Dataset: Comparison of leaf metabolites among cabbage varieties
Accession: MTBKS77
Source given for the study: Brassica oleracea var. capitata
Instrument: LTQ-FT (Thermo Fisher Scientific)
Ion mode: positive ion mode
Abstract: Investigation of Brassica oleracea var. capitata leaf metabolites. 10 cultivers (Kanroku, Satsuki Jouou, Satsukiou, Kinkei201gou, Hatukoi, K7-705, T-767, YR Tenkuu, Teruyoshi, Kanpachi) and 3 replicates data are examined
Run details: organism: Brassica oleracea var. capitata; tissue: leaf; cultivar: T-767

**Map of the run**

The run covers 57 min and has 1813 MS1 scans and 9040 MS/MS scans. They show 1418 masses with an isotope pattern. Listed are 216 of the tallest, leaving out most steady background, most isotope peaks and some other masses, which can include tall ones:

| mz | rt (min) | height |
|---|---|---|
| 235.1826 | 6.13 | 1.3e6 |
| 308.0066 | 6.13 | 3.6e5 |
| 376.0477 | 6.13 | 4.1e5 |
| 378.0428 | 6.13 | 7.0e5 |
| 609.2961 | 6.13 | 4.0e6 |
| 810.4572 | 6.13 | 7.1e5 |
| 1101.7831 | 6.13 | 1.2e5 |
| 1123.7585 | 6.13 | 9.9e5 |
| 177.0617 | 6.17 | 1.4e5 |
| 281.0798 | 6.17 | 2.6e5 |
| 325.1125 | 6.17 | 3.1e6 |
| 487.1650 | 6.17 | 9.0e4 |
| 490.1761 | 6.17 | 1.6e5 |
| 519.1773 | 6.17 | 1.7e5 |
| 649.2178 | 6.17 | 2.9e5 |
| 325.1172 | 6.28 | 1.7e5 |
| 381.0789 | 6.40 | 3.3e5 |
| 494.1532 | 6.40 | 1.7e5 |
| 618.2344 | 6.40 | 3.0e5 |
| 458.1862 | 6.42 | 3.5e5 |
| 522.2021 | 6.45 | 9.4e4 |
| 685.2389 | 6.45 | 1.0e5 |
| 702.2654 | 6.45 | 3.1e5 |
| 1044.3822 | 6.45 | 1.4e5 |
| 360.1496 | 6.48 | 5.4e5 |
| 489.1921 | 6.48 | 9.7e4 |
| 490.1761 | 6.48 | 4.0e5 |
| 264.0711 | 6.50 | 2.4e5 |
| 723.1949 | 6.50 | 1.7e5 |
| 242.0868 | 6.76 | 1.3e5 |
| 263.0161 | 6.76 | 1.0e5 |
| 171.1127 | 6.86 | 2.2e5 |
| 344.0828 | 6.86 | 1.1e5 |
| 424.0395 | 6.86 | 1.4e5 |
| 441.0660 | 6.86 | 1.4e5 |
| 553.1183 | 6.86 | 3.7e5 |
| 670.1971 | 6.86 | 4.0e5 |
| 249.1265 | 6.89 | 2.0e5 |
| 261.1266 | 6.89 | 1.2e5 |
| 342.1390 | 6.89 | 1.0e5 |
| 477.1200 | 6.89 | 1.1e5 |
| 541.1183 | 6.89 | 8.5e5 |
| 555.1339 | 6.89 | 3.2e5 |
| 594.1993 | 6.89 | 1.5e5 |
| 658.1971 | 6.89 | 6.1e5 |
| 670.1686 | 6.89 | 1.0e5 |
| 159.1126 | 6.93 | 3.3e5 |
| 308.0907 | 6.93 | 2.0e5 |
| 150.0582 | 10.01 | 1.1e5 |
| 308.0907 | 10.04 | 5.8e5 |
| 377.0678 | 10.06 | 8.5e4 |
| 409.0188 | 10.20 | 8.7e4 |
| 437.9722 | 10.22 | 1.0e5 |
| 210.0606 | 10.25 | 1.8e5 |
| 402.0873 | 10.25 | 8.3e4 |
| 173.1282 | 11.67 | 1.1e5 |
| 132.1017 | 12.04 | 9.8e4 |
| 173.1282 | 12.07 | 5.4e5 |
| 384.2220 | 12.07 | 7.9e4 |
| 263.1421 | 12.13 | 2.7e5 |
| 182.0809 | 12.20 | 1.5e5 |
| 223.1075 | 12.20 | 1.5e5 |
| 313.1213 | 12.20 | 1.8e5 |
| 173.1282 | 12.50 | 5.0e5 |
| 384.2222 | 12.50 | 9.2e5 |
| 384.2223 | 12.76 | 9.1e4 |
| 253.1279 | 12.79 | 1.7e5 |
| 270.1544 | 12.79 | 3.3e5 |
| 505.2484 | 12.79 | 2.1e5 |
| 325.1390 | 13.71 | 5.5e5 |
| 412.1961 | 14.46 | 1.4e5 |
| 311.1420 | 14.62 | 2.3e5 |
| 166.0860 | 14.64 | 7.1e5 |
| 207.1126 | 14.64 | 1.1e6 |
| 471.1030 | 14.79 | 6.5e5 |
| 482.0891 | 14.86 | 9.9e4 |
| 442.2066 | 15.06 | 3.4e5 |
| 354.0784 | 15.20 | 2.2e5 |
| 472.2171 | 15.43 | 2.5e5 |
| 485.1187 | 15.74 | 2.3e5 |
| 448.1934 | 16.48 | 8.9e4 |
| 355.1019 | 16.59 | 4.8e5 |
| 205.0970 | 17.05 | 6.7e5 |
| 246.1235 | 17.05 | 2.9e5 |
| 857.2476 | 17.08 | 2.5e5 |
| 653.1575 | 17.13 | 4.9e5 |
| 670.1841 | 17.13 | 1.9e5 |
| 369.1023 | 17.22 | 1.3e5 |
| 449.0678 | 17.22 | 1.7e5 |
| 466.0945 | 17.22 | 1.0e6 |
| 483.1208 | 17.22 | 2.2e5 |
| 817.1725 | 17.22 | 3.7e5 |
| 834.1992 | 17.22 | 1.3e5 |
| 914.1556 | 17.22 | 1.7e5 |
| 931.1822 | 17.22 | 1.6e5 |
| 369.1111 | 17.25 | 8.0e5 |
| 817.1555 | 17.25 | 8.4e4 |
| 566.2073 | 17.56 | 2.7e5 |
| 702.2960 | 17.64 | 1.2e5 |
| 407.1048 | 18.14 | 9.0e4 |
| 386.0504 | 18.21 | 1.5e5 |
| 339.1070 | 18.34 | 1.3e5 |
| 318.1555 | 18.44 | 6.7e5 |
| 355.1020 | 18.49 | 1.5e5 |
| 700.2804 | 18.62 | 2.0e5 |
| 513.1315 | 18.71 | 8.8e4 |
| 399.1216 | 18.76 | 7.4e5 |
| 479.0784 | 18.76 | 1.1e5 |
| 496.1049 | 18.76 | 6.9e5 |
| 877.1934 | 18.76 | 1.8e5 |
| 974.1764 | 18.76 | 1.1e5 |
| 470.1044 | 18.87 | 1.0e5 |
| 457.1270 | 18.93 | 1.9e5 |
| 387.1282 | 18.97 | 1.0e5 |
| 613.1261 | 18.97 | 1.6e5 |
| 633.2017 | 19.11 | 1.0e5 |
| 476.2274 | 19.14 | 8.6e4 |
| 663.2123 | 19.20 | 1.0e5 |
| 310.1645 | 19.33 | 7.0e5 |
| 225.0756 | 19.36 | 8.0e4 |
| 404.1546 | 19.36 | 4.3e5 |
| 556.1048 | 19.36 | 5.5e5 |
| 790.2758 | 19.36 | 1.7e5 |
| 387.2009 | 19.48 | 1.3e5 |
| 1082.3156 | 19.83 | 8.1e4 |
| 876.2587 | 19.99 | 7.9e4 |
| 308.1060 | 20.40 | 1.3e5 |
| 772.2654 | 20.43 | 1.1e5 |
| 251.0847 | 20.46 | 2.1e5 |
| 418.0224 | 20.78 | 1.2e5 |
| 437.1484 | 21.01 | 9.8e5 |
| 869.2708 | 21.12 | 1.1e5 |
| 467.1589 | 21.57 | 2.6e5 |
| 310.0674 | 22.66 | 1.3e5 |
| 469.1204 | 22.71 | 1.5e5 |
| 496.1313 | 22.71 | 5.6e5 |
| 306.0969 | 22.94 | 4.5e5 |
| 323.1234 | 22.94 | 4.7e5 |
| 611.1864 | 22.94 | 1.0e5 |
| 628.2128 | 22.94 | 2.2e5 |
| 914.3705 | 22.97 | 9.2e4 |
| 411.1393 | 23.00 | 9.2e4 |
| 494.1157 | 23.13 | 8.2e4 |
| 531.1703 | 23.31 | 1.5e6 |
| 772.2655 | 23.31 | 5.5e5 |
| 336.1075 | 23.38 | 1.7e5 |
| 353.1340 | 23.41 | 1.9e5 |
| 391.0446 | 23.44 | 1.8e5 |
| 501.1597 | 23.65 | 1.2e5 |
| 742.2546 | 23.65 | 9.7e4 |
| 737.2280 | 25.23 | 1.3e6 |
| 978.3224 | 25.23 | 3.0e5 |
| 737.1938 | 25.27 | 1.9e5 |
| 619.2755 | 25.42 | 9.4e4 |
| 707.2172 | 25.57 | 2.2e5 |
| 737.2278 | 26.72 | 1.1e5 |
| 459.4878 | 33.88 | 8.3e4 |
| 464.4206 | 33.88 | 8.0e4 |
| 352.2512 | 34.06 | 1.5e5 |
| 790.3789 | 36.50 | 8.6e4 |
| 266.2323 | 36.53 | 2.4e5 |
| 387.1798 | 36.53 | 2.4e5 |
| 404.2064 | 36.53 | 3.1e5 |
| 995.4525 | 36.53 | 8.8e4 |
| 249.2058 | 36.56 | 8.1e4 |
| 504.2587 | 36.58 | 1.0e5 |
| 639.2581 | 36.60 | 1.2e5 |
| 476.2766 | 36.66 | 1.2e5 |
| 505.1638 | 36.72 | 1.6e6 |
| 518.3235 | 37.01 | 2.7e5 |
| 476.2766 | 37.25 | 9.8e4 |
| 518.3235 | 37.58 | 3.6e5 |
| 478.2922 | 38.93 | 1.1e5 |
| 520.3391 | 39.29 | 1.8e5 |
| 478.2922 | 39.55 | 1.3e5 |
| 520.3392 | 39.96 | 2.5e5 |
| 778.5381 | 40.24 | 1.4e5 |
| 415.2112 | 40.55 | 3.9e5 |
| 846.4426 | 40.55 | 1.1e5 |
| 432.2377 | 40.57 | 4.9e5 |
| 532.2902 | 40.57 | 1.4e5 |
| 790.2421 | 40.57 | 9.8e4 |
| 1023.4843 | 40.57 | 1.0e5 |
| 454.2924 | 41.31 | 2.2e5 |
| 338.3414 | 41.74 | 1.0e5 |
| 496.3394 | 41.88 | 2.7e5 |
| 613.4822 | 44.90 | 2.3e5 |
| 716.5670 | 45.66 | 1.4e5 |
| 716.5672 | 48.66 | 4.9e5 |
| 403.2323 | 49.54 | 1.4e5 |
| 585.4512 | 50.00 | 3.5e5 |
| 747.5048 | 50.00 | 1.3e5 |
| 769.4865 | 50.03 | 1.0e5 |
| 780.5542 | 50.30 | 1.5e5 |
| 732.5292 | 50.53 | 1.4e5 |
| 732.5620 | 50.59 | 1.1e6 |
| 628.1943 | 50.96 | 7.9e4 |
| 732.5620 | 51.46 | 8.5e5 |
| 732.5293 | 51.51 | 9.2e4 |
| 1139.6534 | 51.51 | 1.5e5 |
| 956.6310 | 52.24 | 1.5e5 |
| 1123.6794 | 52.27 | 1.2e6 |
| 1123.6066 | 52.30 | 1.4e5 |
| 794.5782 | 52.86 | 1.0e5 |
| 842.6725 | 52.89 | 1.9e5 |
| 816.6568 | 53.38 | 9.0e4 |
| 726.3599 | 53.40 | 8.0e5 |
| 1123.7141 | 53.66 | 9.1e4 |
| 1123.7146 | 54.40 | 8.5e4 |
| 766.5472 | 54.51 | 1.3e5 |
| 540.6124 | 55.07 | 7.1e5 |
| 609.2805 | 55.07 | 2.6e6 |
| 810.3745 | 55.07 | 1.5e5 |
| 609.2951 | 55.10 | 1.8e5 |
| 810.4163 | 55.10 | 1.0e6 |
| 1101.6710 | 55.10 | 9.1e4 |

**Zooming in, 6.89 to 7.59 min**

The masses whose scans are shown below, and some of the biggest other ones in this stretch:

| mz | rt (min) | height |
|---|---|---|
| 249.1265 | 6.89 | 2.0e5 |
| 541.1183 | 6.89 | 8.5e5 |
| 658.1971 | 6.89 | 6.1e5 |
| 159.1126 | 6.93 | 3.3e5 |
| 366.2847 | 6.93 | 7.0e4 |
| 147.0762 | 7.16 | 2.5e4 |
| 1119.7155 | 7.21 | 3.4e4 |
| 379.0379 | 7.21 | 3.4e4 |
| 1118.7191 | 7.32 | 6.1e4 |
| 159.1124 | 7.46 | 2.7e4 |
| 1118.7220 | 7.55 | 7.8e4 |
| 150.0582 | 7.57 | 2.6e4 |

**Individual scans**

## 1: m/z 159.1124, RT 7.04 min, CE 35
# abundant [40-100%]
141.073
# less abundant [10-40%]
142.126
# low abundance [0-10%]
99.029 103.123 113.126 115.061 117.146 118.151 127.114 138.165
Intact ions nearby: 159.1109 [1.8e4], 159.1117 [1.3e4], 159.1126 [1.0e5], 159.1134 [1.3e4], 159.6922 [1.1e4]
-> Ion formula C7H15N2O2+; adduct and structure open. A better scan would help confirm this. Much of the strong signal is not assigned to this ion.

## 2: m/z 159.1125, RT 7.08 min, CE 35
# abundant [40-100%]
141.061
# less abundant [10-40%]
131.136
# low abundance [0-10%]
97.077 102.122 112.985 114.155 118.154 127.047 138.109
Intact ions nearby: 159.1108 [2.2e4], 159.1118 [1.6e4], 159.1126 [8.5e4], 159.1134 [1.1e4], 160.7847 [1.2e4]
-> Ion formula C7H15N2O2+; adduct and structure open. A better scan would help confirm this. Much of the strong signal is not assigned to this ion.

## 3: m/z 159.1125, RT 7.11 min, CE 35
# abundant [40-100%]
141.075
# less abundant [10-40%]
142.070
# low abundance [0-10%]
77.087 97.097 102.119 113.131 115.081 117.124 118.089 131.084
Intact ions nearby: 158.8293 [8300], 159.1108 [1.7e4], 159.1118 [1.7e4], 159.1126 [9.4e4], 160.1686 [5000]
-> Ion formula C7H15N2O2+; adduct and structure open. A better scan would help confirm this. Much of the strong signal is not assigned to this ion.

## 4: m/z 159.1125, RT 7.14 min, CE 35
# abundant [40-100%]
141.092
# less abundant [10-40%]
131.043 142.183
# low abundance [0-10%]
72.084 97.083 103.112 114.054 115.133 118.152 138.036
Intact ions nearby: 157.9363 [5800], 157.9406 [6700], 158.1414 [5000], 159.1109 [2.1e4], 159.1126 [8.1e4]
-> Ion formula C7H15N2O2+; adduct and structure open. A better scan would help confirm this. Much of the strong signal is not assigned to this ion.

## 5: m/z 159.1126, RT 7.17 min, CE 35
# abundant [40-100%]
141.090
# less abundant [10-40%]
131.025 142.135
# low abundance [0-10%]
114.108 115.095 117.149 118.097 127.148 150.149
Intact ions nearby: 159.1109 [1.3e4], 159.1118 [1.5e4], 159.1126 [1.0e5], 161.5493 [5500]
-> Ion formula C7H15N2O2+; adduct and structure open. A better scan would help confirm this. Much of the strong signal is not assigned to this ion.

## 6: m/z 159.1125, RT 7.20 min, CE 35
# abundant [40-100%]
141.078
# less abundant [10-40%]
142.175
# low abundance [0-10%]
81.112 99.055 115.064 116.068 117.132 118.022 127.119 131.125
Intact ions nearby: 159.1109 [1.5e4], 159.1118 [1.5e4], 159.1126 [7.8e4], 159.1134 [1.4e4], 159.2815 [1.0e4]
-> C7H15N2O2+; most likely C7H14N2O2 as [M+H]+. No structure assigned. A better scan would help confirm this. (p = 0.86)

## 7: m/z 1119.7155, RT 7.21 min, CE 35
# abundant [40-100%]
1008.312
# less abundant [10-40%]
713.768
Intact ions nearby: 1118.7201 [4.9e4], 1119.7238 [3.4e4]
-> Best ion formula, uncertain: C60H95N8O12+. Another ion of the same compound would help confirm this. Much of the strong signal is not assigned to this ion.

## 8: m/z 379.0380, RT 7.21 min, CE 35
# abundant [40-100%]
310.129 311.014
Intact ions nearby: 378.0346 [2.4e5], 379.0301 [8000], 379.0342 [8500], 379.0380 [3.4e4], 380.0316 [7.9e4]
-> Reads as inorganic or metal-containing ion. A better scan would help confirm this. (p = 0.78)

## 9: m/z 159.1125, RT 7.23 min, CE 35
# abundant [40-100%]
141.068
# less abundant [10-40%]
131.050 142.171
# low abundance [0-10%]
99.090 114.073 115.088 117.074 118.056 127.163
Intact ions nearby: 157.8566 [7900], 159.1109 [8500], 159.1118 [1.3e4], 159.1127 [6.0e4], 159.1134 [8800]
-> Ion formula C7H15N2O2+; adduct and structure open. A better scan would help confirm this. Much of the strong signal is not assigned to this ion.

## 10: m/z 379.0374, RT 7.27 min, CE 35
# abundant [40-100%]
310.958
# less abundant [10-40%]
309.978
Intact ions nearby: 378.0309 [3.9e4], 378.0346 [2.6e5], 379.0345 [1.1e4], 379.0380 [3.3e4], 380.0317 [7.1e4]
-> Reads as inorganic or metal-containing ion. A better scan would help confirm this. (p = 0.78)

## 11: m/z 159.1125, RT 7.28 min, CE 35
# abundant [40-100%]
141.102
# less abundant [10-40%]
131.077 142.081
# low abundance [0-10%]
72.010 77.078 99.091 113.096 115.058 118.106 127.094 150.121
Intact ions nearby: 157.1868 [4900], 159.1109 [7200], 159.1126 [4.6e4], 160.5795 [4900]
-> Ion formula C7H15N2O2+; adduct and structure open. (p = 0.95).
Fragment ions:
141.102 C7H13N2O+ loss of H2O

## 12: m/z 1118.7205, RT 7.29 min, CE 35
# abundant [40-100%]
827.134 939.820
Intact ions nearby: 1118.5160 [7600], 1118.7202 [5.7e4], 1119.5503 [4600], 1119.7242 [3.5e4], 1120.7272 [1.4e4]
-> Best ion formula, uncertain: C60H96N9O11+. Another ion of the same compound would help confirm this. Much of the strong signal is not assigned to this ion.

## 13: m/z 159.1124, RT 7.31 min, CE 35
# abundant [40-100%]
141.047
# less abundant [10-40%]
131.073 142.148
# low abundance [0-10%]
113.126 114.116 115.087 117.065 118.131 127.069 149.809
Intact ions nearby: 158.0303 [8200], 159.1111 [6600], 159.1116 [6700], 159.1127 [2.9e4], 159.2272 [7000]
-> Ion formula C7H15N2O2+; adduct and structure open. A better scan would help confirm this. Much of the strong signal is not assigned to this ion.

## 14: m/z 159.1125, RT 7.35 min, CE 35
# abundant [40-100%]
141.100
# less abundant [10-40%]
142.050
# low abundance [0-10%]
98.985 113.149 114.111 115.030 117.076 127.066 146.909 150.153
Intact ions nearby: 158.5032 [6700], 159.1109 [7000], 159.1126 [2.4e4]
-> Ion formula C7H15N2O2+; adduct and structure open. A better scan would help confirm this.

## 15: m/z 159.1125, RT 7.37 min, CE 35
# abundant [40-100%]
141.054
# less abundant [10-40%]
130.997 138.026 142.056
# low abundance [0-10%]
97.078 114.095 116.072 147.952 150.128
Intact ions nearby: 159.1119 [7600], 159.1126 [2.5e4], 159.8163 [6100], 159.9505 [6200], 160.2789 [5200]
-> Ion formula C7H15N2O2+; adduct and structure open. A better scan would help confirm this. Much of the strong signal is not assigned to this ion.

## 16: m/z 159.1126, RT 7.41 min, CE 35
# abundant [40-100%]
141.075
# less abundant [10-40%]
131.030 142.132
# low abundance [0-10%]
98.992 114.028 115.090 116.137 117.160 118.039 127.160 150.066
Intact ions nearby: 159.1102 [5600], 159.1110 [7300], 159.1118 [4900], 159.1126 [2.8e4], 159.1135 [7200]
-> Ion formula C7H15N2O2+; adduct and structure open. A better scan would help confirm this. Much of the strong signal is not assigned to this ion. The spectrum may be mixed.

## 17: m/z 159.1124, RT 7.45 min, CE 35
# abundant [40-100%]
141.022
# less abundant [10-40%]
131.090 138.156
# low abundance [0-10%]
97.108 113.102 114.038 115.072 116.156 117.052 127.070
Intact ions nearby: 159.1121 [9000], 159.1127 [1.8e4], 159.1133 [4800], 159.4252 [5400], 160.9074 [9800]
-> Ion formula C7H15N2O2+; adduct and structure open. A better scan would help confirm this. Much of the strong signal is not assigned to this ion. The spectrum may be mixed.

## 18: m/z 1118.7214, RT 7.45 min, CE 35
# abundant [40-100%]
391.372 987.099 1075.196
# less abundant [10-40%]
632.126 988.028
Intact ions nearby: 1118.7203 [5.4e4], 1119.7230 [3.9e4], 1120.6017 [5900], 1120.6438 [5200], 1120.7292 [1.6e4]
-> Best ion formula, uncertain: C60H96N9O11+. Another ion of the same compound would help confirm this. Much of the strong signal is not assigned to this ion.

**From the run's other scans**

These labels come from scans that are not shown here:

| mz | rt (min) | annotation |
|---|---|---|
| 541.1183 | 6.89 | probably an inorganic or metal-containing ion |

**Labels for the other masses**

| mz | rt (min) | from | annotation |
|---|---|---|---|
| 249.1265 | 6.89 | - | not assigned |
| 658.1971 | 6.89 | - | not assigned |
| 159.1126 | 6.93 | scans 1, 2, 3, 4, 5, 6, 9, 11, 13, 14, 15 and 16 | probably C7H14N2O2 [M+H]+ |
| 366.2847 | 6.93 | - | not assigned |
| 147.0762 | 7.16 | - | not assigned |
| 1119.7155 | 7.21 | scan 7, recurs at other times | tentatively C60H95N8O12+ (the spectrum may be mixed) (perhaps background, or a peak's tail) |
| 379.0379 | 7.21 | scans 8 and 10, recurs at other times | probably an inorganic or metal-containing ion (perhaps background, or a peak's tail) |
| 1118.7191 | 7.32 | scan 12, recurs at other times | tentatively C60H96N9O11+ (the spectrum may be mixed) (perhaps background, or a peak's tail) |
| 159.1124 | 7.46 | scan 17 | probably C7H15N2O2+ (the spectrum may be mixed) |
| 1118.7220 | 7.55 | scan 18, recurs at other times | tentatively C60H96N9O11+ (the spectrum may be mixed) (perhaps background, or a peak's tail) |
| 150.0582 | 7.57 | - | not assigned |